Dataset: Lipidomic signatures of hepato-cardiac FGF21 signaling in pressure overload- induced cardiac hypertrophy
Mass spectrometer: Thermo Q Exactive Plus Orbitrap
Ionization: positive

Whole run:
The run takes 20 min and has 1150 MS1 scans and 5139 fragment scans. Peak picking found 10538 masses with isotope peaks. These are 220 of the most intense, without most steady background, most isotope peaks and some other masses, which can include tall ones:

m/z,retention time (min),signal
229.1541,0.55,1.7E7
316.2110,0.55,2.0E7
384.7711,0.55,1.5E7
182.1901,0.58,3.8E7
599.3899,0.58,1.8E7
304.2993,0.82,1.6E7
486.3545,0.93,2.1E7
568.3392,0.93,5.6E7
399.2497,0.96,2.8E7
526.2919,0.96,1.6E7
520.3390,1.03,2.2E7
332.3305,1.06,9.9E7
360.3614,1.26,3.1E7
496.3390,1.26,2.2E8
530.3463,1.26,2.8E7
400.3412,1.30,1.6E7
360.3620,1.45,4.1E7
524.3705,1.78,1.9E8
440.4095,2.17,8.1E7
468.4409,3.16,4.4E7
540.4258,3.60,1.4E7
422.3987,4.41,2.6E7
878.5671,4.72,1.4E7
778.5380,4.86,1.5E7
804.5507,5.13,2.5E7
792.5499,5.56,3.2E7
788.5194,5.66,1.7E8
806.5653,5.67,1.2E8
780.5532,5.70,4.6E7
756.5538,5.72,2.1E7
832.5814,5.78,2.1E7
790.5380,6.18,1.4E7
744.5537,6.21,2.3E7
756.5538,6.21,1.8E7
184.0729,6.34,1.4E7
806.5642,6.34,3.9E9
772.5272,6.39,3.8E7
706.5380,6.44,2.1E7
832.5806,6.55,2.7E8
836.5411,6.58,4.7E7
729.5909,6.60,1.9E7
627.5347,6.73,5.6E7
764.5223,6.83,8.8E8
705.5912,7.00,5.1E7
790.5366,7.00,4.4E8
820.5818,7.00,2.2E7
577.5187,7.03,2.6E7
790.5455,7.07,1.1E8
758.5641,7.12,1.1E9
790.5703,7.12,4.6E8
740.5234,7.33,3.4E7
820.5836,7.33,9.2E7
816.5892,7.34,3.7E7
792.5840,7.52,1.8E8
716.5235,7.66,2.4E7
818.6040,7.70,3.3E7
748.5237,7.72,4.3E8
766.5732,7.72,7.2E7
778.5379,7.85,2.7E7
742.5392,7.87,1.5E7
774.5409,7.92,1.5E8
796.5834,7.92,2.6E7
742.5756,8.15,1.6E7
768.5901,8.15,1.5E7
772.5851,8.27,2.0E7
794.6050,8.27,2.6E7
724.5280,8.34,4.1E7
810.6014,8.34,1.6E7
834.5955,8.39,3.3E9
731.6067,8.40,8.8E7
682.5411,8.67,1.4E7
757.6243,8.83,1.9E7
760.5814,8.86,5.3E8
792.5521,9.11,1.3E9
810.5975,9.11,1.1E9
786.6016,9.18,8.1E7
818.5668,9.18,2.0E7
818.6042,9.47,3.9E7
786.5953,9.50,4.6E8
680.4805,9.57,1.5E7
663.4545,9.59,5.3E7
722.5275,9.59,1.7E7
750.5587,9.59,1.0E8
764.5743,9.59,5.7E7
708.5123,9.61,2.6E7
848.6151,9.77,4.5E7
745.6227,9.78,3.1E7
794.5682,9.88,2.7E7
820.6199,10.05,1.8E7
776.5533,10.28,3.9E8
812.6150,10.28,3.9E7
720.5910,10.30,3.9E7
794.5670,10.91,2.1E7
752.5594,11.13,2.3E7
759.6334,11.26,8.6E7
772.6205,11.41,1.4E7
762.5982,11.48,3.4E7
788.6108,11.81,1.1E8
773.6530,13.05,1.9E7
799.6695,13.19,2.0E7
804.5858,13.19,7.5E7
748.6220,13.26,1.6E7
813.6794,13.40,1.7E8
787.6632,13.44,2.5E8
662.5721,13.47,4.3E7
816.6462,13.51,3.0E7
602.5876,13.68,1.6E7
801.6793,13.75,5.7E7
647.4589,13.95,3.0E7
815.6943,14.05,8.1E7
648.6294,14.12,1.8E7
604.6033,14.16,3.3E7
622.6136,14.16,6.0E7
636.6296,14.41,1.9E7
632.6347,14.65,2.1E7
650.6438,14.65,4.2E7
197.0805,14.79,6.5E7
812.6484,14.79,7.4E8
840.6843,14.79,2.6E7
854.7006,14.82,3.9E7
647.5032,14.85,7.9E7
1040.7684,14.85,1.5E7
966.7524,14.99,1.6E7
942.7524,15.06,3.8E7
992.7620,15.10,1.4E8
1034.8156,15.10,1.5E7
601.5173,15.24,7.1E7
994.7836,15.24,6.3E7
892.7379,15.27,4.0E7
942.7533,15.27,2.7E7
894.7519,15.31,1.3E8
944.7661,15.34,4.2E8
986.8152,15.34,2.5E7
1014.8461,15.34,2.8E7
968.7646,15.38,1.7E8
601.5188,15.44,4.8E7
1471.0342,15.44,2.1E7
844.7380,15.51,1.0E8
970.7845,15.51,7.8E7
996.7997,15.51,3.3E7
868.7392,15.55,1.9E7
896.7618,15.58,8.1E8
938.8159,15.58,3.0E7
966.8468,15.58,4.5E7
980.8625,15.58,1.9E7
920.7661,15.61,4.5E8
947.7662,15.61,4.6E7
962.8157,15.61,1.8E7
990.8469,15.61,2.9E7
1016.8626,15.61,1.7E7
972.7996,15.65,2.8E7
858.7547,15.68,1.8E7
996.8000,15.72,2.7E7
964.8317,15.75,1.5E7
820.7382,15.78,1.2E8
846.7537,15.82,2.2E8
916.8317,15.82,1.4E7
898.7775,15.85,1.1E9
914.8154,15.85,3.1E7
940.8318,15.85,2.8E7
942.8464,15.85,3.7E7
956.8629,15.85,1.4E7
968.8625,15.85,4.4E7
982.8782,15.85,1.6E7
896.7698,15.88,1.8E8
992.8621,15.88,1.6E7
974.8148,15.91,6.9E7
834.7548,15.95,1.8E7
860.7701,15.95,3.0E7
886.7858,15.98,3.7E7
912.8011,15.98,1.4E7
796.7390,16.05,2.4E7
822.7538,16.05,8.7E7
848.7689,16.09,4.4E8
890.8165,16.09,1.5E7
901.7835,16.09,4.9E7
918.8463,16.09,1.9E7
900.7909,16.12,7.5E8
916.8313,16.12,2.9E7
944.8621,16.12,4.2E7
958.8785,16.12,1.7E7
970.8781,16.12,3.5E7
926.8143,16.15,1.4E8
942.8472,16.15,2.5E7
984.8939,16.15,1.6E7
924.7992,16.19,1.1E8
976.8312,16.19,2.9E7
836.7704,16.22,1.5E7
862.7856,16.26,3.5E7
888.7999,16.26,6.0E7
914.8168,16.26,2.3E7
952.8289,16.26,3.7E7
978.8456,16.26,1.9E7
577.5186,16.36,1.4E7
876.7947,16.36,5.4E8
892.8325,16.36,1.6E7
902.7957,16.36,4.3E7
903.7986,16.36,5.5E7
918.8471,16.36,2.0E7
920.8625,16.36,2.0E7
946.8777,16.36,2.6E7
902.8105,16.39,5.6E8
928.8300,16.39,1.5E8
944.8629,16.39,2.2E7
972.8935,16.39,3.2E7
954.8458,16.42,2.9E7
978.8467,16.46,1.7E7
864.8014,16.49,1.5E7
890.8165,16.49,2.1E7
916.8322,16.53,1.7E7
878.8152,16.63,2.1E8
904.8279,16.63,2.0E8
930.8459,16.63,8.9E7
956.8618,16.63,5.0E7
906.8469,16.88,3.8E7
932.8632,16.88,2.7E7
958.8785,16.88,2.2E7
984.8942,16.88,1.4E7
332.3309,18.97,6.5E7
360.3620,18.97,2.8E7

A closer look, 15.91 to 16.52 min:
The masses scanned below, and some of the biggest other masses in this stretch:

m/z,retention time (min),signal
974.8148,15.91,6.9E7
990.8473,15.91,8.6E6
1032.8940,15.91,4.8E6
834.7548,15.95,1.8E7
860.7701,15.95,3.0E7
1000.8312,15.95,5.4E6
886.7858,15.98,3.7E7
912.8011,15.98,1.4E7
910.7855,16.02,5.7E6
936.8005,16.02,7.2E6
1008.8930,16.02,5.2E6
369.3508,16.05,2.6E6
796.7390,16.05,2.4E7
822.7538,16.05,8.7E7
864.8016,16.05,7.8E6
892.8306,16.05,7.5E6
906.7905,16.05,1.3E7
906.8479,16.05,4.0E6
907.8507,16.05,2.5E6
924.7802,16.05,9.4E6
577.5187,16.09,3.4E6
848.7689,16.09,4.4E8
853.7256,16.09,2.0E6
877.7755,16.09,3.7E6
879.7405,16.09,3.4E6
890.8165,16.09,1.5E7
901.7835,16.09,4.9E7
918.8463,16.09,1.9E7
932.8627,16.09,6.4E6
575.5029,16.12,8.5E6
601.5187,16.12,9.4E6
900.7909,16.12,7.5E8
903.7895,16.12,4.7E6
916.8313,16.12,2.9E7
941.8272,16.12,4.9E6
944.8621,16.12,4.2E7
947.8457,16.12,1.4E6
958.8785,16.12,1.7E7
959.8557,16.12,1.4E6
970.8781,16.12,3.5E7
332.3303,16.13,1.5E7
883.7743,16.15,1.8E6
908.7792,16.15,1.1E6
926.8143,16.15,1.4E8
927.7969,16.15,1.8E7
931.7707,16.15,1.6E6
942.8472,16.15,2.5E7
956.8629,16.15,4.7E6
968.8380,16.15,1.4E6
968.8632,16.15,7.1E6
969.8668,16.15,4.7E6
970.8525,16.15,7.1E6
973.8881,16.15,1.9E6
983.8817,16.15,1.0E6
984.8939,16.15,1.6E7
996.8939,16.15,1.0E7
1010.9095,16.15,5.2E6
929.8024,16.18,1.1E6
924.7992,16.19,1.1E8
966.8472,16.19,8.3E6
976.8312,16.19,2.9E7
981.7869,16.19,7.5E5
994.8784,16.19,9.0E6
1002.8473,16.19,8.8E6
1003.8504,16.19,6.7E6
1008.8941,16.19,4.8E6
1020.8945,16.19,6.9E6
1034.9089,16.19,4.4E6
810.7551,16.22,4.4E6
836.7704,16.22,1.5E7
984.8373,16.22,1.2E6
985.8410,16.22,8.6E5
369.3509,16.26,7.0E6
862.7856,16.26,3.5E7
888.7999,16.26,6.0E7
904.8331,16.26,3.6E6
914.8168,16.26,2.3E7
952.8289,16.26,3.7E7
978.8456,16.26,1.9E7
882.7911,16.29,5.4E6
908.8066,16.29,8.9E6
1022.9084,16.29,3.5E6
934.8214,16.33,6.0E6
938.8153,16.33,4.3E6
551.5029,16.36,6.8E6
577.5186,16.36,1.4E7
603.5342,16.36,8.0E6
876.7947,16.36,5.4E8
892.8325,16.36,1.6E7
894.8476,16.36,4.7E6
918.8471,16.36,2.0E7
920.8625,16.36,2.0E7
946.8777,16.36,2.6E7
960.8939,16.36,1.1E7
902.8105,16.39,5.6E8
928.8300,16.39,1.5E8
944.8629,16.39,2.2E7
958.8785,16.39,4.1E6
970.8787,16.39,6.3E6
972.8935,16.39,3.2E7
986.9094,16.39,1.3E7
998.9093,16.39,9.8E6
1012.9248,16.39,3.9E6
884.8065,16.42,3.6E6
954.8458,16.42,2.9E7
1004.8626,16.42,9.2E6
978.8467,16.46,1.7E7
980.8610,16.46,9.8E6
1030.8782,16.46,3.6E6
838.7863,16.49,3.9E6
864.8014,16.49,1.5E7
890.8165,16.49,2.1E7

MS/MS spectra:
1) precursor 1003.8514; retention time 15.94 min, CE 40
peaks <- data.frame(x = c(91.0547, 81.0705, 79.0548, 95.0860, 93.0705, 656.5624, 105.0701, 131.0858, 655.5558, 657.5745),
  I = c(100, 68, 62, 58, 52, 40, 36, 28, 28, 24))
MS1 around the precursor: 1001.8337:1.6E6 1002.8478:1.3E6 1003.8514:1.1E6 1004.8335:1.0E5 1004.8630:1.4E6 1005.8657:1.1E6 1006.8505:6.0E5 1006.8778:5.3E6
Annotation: Fragments with one fitting formula: 131.0858 C10H11+, 105.0701 C8H9+, 95.0860 C7H11+, 93.0705 C7H9+, 91.0547 C7H7+, 81.0705 C6H9+, 79.0548 C6H7+. Often a marker: 91.0547 (benzyl or tropylium); isomers are possible. No confident formula. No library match.

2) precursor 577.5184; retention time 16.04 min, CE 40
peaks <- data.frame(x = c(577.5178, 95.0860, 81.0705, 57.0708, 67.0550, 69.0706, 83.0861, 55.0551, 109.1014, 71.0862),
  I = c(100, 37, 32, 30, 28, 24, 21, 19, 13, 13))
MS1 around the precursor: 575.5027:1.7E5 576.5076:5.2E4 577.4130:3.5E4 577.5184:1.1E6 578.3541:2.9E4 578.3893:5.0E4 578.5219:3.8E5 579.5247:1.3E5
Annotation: The ion is C37H69O4+. Estimated probability 1.00.
Annotated peaks: 55.0551: C4H7+; 57.0708: C4H9+; 67.0550: C5H7+; 69.0706: C5H9+; 71.0862: C5H11+; 81.0705: C6H9+; 83.0861: C6H11+; 95.0860: C7H11+; 109.1014: C8H13+; 577.5178: precursor

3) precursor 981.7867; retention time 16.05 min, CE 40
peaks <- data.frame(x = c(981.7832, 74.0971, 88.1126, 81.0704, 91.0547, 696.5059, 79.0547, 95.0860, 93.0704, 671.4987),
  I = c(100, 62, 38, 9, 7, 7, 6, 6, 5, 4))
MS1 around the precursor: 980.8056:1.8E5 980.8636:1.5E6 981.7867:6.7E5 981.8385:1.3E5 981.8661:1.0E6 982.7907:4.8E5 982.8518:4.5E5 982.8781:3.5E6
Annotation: Fragments with one fitting formula: 95.0860 C7H11+, 93.0704 C7H9+, 91.0547 C7H7+, 88.1126 C5H14N+, 81.0704 C6H9+, 79.0547 C6H7+, 74.0971 C4H12N+. No confident formula. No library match. The spectrum may be mixed.

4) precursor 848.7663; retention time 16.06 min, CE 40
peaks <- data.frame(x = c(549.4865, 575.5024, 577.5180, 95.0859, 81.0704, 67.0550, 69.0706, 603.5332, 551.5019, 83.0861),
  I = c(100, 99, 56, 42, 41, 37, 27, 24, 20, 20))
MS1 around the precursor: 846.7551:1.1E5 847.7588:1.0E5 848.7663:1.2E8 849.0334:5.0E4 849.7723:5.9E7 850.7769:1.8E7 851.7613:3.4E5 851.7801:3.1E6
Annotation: triacylglycerol; TG 50:2; C53H98O6; [M+NH4]+.
Annotated peaks: 67.0550: C5H7+; 69.0706: C5H9+; 81.0704: C6H9+; 83.0861: C6H11+; 95.0859: C7H11+; 549.4865: C35H65O4+; 551.5019: C35H67O4+; 575.5024: C37H67O4+; 577.5180: C37H69O4+; 603.5332: C39H71O4+

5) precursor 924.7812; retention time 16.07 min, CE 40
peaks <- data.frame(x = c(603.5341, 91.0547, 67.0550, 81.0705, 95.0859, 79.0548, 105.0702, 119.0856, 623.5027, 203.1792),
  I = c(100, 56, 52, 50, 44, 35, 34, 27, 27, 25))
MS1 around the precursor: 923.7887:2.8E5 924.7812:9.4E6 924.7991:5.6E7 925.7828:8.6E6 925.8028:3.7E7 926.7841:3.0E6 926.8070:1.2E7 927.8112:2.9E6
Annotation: Fragments with one fitting formula: 119.0856 C9H11+, 105.0702 C8H9+, 95.0859 C7H11+, 91.0547 C7H7+, 81.0705 C6H9+, 79.0548 C6H7+, 67.0550 C5H7+. Often a marker: 91.0547 (benzyl or tropylium); isomers are possible. No confident formula. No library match. The spectrum may be mixed.

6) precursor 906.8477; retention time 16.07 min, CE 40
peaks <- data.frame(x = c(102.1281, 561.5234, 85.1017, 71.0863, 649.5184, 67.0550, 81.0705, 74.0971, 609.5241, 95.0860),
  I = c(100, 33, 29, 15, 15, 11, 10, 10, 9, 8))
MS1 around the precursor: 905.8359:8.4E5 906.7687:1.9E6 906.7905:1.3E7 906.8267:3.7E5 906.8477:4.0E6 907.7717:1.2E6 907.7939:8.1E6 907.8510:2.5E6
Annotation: The ion is C57H112NO6+. A better scan would help confirm this. Estimated probability 0.91. The spectrum may be mixed.
Annotated peaks: 67.0550: C5H7+; 71.0863: C5H11+; 81.0705: C6H9+; 85.1017: C6H13+; 95.0860: C7H11+; 561.5234: C37H69O3+

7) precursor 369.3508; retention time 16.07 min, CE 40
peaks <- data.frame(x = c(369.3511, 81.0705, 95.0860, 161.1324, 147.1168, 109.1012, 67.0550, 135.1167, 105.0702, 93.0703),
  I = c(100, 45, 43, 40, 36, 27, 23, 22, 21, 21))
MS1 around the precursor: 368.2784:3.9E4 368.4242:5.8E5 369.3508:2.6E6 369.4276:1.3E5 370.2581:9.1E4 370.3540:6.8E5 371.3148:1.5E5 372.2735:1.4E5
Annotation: The ion is C27H45+. Estimated probability 1.00. Class: Steroids and steroid derivatives.
Annotated peaks: 67.0550: C5H7+; 81.0705: C6H9+; 93.0703: C7H9+; 95.0860: C7H11+; 105.0702: C8H9+; 109.1012: C8H13+; 135.1167: C10H15+; 147.1168: C11H15+; 161.1324: C12H17+; 369.3511: precursor

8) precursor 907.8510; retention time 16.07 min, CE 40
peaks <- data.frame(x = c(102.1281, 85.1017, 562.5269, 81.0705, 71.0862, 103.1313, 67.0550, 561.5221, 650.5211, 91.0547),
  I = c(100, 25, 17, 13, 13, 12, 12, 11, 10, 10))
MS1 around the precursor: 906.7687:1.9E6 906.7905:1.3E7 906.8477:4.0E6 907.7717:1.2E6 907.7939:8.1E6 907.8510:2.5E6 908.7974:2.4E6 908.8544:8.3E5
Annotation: The ion is C57H112NO6+. What was isolated is the M+1 isotope of that ion. Estimated probability 0.91. The spectrum may be mixed.

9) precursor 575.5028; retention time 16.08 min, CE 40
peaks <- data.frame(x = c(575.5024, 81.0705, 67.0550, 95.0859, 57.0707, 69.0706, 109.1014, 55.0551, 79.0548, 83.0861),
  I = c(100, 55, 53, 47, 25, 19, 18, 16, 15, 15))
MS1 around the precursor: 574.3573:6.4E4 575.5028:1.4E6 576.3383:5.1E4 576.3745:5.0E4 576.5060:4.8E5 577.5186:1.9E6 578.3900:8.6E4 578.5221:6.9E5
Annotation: The ion is C37H67O4+. Estimated probability 1.00.
Annotated peaks: 55.0551: C4H7+; 57.0707: C4H9+; 67.0550: C5H7+; 69.0706: C5H9+; 79.0548: C6H7+; 81.0705: C6H9+; 83.0861: C6H11+; 95.0859: C7H11+; 109.1014: C8H13+; 575.5024: precursor

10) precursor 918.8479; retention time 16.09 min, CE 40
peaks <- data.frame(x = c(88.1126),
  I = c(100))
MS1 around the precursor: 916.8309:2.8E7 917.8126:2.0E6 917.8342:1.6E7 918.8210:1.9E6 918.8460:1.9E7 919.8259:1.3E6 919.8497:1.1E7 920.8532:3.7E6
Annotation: Best ion formula, uncertain: C58H112NO6+. Estimated probability 0.82.

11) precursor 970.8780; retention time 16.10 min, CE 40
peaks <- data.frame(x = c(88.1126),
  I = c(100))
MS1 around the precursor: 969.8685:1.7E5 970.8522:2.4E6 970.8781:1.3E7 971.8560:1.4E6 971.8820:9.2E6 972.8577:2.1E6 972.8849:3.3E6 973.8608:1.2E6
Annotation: Best ion formula, uncertain: C62H116NO6+. A better scan would help confirm this. Estimated probability 0.86.

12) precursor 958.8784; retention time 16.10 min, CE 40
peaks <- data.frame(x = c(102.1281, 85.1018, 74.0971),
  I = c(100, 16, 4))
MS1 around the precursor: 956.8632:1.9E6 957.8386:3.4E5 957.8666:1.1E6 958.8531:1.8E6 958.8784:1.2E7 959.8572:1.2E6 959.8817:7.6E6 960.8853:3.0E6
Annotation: Best ion formula, uncertain: C61H116NO6+. Estimated probability 0.88. Class: Glycerolipids.
Annotated peaks: 85.1018: C6H13+

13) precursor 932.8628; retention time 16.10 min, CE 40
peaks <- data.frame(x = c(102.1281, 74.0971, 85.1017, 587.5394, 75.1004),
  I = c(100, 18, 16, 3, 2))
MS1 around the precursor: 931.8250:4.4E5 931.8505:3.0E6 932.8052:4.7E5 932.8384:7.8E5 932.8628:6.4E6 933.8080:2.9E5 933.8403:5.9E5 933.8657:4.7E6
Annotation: Best ion formula, uncertain: C59H114NO6+. Estimated probability 0.80.
Annotated peaks: 85.1017: C6H13+

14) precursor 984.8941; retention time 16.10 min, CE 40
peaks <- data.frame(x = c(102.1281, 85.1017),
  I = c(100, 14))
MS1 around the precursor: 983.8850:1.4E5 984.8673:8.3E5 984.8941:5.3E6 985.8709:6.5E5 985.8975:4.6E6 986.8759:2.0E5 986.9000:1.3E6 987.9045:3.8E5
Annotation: Best ion formula, uncertain: C63H118NO6+. Estimated probability 0.86.
Annotated peaks: 85.1017: C6H13+

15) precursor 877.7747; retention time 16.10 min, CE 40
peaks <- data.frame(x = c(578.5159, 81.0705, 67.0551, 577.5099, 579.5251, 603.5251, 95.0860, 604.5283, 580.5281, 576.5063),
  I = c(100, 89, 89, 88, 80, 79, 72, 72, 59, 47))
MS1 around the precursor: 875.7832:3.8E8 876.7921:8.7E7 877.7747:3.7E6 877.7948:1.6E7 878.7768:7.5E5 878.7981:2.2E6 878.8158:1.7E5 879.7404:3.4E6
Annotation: Fragments with one fitting formula: 95.0860 C7H11+, 81.0705 C6H9+, 67.0551 C5H7+. No confident formula. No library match. The spectrum may be mixed.

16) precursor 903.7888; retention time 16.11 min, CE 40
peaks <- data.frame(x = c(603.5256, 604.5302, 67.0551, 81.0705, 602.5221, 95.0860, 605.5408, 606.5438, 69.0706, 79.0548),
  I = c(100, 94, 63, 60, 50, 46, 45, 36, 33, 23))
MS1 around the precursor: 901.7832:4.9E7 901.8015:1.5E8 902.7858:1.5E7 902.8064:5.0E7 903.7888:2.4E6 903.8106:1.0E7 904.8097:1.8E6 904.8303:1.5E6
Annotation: Fragments with one fitting formula: 95.0860 C7H11+, 81.0705 C6H9+, 79.0548 C6H7+, 69.0706 C5H9+, 67.0551 C5H7+. No confident formula. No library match. The spectrum may be mixed.

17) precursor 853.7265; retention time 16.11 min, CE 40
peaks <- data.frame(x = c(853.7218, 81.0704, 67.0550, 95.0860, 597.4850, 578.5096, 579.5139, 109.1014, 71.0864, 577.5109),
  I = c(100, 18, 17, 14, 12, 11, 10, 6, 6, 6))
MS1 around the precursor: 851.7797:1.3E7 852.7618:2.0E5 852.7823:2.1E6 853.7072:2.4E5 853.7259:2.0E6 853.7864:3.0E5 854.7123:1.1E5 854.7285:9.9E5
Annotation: Appears at about the same time as scan 4, and the two masses fit one molecule, C53H98O6, as [M+NH4]+ there and [M+Na]+ here. From this scan alone: Fragments with one fitting formula: 109.1014 C8H13+, 95.0860 C7H11+, 81.0704 C6H9+, 71.0864 C5H11+, 67.0550 C5H7+. No confident formula. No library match.

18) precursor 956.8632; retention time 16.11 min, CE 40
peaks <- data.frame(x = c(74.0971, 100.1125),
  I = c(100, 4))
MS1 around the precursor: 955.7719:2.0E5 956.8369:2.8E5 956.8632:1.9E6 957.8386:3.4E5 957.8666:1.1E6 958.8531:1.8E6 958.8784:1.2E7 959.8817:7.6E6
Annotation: The ion is C61H114NO6+. Estimated probability 0.95.

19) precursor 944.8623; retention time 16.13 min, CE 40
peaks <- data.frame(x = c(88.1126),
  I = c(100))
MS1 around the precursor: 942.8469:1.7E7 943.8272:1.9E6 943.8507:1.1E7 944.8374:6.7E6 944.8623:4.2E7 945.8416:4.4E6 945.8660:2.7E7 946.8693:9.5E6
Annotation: Best ion formula, uncertain: C60H114NO6+. Estimated probability 0.87.

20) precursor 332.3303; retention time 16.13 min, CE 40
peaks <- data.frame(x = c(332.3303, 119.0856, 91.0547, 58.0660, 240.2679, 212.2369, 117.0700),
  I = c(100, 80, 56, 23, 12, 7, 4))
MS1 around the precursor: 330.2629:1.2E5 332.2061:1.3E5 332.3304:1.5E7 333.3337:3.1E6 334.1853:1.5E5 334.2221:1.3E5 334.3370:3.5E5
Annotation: Best ion formula, uncertain: C23H42N+. Estimated probability 0.79.
Annotated peaks: 58.0660: C3H8N+; 91.0547: C7H7+; 117.0700: C9H9+; 119.0856: C9H11+; 212.2369: C14H30N+; 240.2679: C16H34N+ loss of C7H8; 332.3303: precursor

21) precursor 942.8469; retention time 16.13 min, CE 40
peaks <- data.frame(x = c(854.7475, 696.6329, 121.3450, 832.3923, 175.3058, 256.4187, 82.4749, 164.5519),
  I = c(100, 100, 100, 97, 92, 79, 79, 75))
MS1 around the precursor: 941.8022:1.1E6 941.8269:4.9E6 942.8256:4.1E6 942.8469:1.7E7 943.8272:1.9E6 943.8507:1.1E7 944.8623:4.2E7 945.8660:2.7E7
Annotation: Best ion formula, uncertain: C60H112NO6+. Some main peaks are unassigned, so the spectrum may be mixed.

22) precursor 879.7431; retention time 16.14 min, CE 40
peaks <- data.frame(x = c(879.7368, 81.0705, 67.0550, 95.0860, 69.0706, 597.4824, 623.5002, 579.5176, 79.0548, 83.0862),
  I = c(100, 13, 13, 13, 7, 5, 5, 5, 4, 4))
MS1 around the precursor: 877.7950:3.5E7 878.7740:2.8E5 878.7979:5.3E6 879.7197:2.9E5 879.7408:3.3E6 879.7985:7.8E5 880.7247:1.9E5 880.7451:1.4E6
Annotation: Fragments with one fitting formula: 95.0860 C7H11+, 83.0862 C6H11+, 81.0705 C6H9+, 79.0548 C6H7+, 69.0706 C5H9+, 67.0550 C5H7+. No confident formula. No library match.

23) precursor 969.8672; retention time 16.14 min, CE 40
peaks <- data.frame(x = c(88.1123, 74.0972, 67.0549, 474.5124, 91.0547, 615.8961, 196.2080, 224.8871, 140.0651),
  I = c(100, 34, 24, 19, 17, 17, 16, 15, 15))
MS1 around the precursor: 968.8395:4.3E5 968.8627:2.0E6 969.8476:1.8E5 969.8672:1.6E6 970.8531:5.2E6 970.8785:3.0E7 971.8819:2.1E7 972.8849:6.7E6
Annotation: The ion is C62H114NO6+. Estimated probability 0.90. Class: Glycerolipids. What was isolated is the M+1 isotope of that ion.

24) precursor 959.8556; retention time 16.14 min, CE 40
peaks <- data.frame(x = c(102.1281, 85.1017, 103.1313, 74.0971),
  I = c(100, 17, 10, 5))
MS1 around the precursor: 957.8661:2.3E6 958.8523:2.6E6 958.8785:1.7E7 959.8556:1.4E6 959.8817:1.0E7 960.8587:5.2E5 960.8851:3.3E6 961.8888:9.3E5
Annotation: Fragments with one fitting formula: 102.1281 C6H16N+, 85.1017 C6H13+, 74.0971 C4H12N+. No confident formula. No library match. The spectrum may be mixed.

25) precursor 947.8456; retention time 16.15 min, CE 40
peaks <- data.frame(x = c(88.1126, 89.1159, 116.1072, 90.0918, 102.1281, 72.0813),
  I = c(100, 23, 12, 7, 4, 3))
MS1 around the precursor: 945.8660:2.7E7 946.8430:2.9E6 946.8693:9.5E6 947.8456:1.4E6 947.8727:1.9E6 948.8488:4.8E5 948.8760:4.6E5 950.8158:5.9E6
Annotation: Fragments with one fitting formula: 90.0918 C4H12NO+, 88.1126 C5H14N+. No confident formula. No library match. The spectrum may be mixed.

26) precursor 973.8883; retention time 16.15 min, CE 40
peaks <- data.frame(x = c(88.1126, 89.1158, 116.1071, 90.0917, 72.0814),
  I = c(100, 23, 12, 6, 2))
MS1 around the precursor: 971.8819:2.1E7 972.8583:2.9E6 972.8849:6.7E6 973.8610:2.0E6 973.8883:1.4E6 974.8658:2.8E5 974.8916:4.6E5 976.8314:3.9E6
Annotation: The ion is C61H117N2O6+. This ion alone may not settle the call. Estimated probability 0.93.
Annotated peaks: 88.1126: C5H14N+; 90.0917: C4H12NO+; 116.1071: C6H14NO+

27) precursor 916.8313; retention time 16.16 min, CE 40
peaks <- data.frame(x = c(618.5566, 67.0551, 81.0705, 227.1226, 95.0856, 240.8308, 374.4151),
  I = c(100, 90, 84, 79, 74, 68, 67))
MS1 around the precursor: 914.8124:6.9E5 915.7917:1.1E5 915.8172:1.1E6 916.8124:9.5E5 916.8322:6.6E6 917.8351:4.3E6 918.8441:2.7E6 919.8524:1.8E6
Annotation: Best ion formula, uncertain: C58H110NO6+.
Annotated peaks: 67.0551: C5H7+; 81.0705: C6H9+; 95.0856: C7H11+; 618.5566: C40H74O4+•

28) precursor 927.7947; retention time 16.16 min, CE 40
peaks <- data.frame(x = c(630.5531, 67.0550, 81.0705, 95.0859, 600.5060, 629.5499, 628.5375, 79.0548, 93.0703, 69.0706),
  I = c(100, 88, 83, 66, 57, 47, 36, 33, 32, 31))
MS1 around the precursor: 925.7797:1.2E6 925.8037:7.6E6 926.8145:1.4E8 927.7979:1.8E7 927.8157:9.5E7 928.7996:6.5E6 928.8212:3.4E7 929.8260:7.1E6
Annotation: Fragments with one fitting formula: 95.0859 C7H11+, 93.0703 C7H9+, 81.0705 C6H9+, 79.0548 C6H7+, 69.0706 C5H9+, 67.0550 C5H7+. No confident formula. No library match. The spectrum may be mixed.

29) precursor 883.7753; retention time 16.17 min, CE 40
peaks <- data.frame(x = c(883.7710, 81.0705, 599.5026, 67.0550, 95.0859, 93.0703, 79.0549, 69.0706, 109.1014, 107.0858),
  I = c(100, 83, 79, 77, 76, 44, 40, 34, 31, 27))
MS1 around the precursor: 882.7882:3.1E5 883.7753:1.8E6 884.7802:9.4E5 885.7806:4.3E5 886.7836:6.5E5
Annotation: Fragments with one fitting formula: 109.1014 C8H13+, 107.0858 C8H11+, 95.0859 C7H11+, 93.0703 C7H9+, 81.0705 C6H9+, 79.0549 C6H7+, 69.0706 C5H9+, 67.0550 C5H7+. No confident formula. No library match.

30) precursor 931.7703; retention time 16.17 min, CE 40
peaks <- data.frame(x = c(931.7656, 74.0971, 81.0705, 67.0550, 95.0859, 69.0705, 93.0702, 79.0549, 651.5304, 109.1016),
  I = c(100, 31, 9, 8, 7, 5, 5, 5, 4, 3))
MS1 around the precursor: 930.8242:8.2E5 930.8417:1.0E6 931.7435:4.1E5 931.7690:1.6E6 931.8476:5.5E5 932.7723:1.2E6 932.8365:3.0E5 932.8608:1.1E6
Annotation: Fragments with one fitting formula: 109.1016 C8H13+, 95.0859 C7H11+, 93.0702 C7H9+, 81.0705 C6H9+, 79.0549 C6H7+, 74.0971 C4H12N+, 69.0705 C5H9+, 67.0550 C5H7+. No confident formula. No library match.

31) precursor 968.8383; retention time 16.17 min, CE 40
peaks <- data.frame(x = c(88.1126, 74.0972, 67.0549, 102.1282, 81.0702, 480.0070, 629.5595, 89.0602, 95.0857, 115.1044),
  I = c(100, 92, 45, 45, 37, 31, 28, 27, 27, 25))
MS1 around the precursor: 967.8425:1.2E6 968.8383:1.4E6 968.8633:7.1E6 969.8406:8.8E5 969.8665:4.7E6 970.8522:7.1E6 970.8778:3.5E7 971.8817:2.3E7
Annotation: Fragments with one fitting formula: 102.1282 C6H16N+, 95.0857 C7H11+, 89.0602 C4H9O2+, 88.1126 C5H14N+, 81.0702 C6H9+, 74.0972 C4H12N+, 67.0549 C5H7+. Often a marker: 89.0602 (polyethylene glycol unit); isomers are possible. No confident formula. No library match. The spectrum may be mixed.

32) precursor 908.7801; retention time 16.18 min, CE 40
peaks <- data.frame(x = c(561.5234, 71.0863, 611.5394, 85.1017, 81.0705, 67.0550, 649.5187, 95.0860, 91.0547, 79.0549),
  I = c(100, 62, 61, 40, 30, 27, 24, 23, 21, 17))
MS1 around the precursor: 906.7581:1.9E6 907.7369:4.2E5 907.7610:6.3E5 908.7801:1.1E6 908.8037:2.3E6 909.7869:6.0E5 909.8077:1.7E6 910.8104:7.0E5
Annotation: Best ion formula, uncertain: C57H104NaO6+. The spectrum may be mixed.

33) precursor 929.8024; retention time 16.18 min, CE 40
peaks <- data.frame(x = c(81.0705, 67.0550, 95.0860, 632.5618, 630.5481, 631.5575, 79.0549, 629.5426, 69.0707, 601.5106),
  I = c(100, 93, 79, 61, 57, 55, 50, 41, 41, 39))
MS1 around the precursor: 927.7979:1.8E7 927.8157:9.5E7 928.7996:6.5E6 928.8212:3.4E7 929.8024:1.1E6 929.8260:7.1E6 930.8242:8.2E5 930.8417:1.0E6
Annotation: Fragments with one fitting formula: 95.0860 C7H11+, 81.0705 C6H9+, 79.0549 C6H7+, 69.0707 C5H9+, 67.0550 C5H7+. No confident formula. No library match. The spectrum may be mixed.

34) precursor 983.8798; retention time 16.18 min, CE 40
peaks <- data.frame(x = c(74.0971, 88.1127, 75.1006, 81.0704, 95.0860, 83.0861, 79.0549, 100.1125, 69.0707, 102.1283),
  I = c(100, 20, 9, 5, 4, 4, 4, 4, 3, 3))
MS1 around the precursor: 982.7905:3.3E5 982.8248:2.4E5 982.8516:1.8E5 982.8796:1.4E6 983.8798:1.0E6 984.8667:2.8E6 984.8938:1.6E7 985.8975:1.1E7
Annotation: Fragments with one fitting formula: 88.1127 C5H14N+, 74.0971 C4H12N+. No confident formula. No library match.

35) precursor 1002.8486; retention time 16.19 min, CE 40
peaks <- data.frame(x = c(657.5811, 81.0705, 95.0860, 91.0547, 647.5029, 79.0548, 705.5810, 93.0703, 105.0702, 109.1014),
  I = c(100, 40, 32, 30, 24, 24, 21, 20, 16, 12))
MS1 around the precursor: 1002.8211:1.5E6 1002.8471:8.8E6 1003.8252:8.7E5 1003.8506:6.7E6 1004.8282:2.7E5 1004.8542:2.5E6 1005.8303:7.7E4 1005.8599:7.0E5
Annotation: triacylglycerol; TG 62:9; C65H108O6; [M+NH4]+.
Annotated peaks: 79.0548: C6H7+; 81.0705: C6H9+; 91.0547: C7H7+; 93.0703: C7H9+; 95.0860: C7H11+; 105.0702: C8H9+; 109.1014: C8H13+; 647.5029: C43H67O4+; 657.5811: C43H77O4+; 705.5810: C47H77O4+

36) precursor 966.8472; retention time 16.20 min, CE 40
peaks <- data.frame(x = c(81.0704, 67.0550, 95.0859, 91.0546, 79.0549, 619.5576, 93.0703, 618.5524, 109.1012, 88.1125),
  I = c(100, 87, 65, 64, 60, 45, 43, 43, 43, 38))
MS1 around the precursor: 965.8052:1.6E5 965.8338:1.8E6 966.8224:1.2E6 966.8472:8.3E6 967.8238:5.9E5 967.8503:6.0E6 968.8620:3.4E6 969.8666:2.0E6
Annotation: The ion is C62H112NO6+. Estimated probability 0.97. Class: Glycerolipids.
Annotated peaks: 67.0550: C5H7+; 79.0549: C6H7+; 81.0704: C6H9+; 91.0546: C7H7+; 93.0703: C7H9+; 95.0859: C7H11+; 109.1012: C8H13+; 619.5576: C39H73NO4+•

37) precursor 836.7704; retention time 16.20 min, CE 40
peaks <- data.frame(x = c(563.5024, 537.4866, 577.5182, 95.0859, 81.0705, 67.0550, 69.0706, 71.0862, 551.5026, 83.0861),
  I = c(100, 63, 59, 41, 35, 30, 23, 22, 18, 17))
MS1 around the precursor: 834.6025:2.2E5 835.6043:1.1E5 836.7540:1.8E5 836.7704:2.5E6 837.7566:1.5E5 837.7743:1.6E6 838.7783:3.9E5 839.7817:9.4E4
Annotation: Level 3: TG 49:1 | C52H98O6 | [M+NH4]+.
Annotated peaks: 67.0550: C5H7+; 69.0706: C5H9+; 71.0862: C5H11+; 81.0705: C6H9+; 83.0861: C6H11+; 95.0859: C7H11+; 537.4866: C34H65O4+; 551.5026: C35H67O4+; 563.5024: C36H67O4+; 577.5182: C37H69O4+

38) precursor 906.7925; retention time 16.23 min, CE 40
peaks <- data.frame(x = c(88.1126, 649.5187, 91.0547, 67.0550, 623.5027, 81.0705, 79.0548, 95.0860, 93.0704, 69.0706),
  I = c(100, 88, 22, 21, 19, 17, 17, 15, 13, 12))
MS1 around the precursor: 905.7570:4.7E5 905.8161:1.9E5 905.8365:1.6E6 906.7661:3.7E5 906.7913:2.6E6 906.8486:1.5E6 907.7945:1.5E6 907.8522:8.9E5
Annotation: The ion is C59H104NO5+. This ion alone may not settle the call. Estimated probability 0.93.
Annotated peaks: 67.0550: C5H7+; 69.0706: C5H9+; 79.0548: C6H7+; 81.0705: C6H9+; 88.1126: C5H14N+; 91.0547: C7H7+; 93.0704: C7H9+; 95.0860: C7H11+; 623.5027: C41H67O4+; 649.5187: C43H69O4+

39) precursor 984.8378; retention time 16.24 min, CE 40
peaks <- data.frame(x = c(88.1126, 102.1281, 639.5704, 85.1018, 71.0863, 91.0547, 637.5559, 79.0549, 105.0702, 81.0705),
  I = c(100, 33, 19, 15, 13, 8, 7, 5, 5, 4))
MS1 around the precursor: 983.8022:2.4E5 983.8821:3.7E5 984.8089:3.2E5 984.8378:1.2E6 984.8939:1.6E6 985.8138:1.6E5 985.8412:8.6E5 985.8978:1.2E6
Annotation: Best ion formula, uncertain: C60H115KNO6+. This ion alone may not settle the call. Estimated probability 0.80. The spectrum may be mixed.
Annotated peaks: 71.0863: C5H11+; 79.0549: C6H7+; 81.0705: C6H9+; 85.1018: C6H13+; 88.1126: C5H14N+; 91.0547: C7H7+; 102.1281: C6H16N+; 105.0702: C8H9+; 637.5559: C38H78KO4+

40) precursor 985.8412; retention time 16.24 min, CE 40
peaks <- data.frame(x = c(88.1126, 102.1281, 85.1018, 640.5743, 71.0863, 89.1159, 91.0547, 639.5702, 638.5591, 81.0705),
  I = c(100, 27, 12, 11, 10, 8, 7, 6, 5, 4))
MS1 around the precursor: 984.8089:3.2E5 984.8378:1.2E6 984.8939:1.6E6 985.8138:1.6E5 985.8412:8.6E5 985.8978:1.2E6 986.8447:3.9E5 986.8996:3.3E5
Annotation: Fragments with one fitting formula: 102.1281 C6H16N+, 91.0547 C7H7+, 88.1126 C5H14N+, 85.1018 C6H13+, 71.0863 C5H11+. No confident formula. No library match. The spectrum may be mixed.

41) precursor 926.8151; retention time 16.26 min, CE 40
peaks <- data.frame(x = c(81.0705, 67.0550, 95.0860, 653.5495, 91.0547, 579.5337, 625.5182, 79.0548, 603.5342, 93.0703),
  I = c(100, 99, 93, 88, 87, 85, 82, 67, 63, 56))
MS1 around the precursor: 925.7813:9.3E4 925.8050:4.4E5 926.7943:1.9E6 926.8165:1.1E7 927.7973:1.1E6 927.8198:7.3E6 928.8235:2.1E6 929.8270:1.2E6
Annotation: triacylglycerol; TG 56:5; C59H104O6; [M+NH4]+.
Annotated peaks: 67.0550: C5H7+; 79.0548: C6H7+; 81.0705: C6H9+; 91.0547: C7H7+; 93.0703: C7H9+; 95.0860: C7H11+; 579.5337: C37H71O4+; 603.5342: C39H71O4+; 625.5182: C41H69O4+; 653.5495: C43H73O4+

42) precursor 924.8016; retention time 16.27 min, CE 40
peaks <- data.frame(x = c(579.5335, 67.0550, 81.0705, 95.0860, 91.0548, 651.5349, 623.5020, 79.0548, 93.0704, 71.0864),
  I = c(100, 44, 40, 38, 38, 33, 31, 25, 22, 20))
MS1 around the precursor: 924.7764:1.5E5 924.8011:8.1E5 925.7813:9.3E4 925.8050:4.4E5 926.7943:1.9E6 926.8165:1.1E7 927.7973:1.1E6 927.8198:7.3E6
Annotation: triacylglycerol; TG 56:6; C59H102O6; [M+NH4]+.
Annotated peaks: 67.0550: C5H7+; 71.0864: C5H11+; 79.0548: C6H7+; 81.0705: C6H9+; 91.0548: C7H7+; 93.0704: C7H9+; 95.0860: C7H11+; 579.5335: C37H71O4+; 623.5020: C41H67O4+; 651.5349: C43H71O4+

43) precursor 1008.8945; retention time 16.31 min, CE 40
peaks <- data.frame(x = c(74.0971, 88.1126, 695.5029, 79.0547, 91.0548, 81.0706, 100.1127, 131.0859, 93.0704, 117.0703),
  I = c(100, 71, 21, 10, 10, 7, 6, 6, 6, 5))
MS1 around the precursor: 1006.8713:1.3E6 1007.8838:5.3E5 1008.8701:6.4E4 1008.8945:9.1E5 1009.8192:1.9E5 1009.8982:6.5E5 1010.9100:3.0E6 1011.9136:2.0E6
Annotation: The ion is C65H118NO6+. Estimated probability 0.91. Class: Glycerolipids.
Annotated peaks: 79.0547: C6H7+; 81.0706: C6H9+; 91.0548: C7H7+; 93.0704: C7H9+; 117.0703: C9H9+; 131.0859: C10H11+

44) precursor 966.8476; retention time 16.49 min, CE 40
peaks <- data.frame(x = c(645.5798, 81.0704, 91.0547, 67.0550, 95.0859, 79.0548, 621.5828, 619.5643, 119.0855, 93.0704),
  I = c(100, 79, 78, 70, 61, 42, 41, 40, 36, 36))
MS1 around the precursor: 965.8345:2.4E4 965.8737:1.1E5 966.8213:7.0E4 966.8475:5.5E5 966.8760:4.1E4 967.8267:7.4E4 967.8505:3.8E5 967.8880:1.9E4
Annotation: Ion C62H112NO6+, likely [M+NH4]+ of C62H108O6; structure open. Estimated probability 0.95.
Annotated peaks: 67.0550: C5H7+; 79.0548: C6H7+; 81.0704: C6H9+; 91.0547: C7H7+; 93.0704: C7H9+; 95.0859: C7H11+; 119.0855: C9H11+; 619.5643: C40H75O4+; 621.5828: C40H77O4+; 645.5798: C42H77O4+

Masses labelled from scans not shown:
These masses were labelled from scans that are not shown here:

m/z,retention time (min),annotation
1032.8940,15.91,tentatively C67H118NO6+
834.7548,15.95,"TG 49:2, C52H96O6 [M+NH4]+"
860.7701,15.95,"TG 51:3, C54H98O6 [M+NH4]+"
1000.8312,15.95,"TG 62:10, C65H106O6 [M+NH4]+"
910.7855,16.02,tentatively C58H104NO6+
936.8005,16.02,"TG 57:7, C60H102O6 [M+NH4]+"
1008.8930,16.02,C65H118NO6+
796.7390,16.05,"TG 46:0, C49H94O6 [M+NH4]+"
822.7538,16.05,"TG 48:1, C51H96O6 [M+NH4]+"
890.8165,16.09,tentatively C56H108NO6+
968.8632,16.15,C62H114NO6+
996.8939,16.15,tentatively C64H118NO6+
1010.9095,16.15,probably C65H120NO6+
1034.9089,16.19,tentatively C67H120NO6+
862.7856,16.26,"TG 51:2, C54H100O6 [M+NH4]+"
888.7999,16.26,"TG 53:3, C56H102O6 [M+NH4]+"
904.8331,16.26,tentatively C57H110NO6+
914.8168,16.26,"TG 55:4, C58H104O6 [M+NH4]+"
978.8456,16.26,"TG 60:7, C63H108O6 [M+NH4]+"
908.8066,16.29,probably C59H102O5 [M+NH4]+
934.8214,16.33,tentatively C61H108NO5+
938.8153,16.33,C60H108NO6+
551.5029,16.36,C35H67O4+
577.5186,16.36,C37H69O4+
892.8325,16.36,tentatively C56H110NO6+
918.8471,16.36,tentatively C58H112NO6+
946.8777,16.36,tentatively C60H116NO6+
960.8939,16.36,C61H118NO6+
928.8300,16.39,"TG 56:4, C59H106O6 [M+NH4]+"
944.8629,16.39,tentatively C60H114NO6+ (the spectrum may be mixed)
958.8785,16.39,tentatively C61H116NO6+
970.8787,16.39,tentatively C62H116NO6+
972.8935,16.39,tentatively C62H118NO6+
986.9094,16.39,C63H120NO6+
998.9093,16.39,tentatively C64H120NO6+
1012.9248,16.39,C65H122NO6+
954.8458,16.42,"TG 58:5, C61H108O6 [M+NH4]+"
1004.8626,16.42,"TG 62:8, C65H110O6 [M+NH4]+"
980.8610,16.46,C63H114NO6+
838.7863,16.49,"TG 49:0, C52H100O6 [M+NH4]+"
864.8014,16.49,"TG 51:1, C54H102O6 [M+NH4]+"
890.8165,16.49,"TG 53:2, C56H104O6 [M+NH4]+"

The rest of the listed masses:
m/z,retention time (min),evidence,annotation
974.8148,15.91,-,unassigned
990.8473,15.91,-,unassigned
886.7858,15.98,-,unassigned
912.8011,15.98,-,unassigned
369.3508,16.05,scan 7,C27H45+
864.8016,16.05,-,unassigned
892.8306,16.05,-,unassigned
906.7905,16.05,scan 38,probably C59H104NO5+
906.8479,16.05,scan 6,probably C57H112NO6+ (the spectrum may be mixed)
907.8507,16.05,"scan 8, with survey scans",probably an isotope peak of 906.8479
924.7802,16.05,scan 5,unassigned
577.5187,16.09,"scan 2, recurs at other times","C37H69O4+ (perhaps background, or a peak's tail)"
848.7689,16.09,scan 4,"TG 50:2, C53H98O6 [M+NH4]+"
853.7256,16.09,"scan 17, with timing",probably [M+Na]+ of the molecule that gives 848.7689 (TG 50:2)
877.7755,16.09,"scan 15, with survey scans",probably an isotope peak of 874.7795
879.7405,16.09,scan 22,unassigned
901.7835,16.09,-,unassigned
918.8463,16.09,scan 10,tentatively C58H112NO6+
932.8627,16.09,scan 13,tentatively C59H114NO6+
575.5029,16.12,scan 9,C37H67O4+
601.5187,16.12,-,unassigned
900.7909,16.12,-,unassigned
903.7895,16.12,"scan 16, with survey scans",probably an isotope peak of 900.7909
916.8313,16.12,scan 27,tentatively C58H110NO6+
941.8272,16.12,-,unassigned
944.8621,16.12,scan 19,tentatively C60H114NO6+
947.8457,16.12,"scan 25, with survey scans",probably an isotope peak of 946.8430
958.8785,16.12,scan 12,tentatively C61H116NO6+
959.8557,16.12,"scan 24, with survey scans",probably an isotope peak of 958.8521
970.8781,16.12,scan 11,tentatively C62H116NO6+
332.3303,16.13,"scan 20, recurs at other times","tentatively C23H42N+ (perhaps background, or a peak's tail)"
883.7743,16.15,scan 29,unassigned
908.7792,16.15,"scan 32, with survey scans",probably an isotope peak of 907.7727
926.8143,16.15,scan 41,"TG 56:5, C59H104O6 [M+NH4]+"
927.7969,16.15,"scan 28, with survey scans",probably an isotope peak of 924.7992
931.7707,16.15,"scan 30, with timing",probably [M+Na]+ of the molecule that gives 926.8143 (TG 56:5)
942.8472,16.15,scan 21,tentatively C60H112NO6+ (the spectrum may be mixed)
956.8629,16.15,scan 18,C61H114NO6+
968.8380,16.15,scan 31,unassigned
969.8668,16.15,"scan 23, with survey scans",probably an isotope peak of 968.8632
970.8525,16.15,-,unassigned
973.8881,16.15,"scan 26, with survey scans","probably an isotope peak of 970.8781, and not the ion that its scan alone suggests"
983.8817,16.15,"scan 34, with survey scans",probably an isotope peak of 982.8788
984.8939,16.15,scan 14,tentatively C63H118NO6+
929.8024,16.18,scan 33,unassigned
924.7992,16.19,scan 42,"TG 56:6, C59H102O6 [M+NH4]+"
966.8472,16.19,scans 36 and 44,probably C62H108O6 [M+NH4]+
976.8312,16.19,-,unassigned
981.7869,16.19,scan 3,unassigned
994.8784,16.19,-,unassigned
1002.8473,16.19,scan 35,"TG 62:9, C65H108O6 [M+NH4]+"
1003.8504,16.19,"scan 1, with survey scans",probably an isotope peak of 1002.8473
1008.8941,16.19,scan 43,C65H118NO6+
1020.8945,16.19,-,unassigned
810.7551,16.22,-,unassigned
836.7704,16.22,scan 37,"TG 49:1, C52H98O6 [M+NH4]+"
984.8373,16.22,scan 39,tentatively C60H115KNO6+ (the spectrum may be mixed)
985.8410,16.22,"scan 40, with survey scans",probably an isotope peak of 984.8373
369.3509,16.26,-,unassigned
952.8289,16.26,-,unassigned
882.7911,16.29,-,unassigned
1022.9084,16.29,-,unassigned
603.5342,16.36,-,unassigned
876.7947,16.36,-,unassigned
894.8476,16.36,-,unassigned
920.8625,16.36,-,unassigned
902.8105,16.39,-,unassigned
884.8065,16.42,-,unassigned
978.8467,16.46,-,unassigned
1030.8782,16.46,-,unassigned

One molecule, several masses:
- At 16.09 min, 2 masses probably come from one molecule, TG 50:2 (C53H98O6): 848.7689 [M+NH4]+ and 853.7256 [M+Na]+.
- At 16.15 min, 2 masses probably come from one molecule, TG 56:5 (C59H104O6): 926.8143 [M+NH4]+ and 931.7707 [M+Na]+.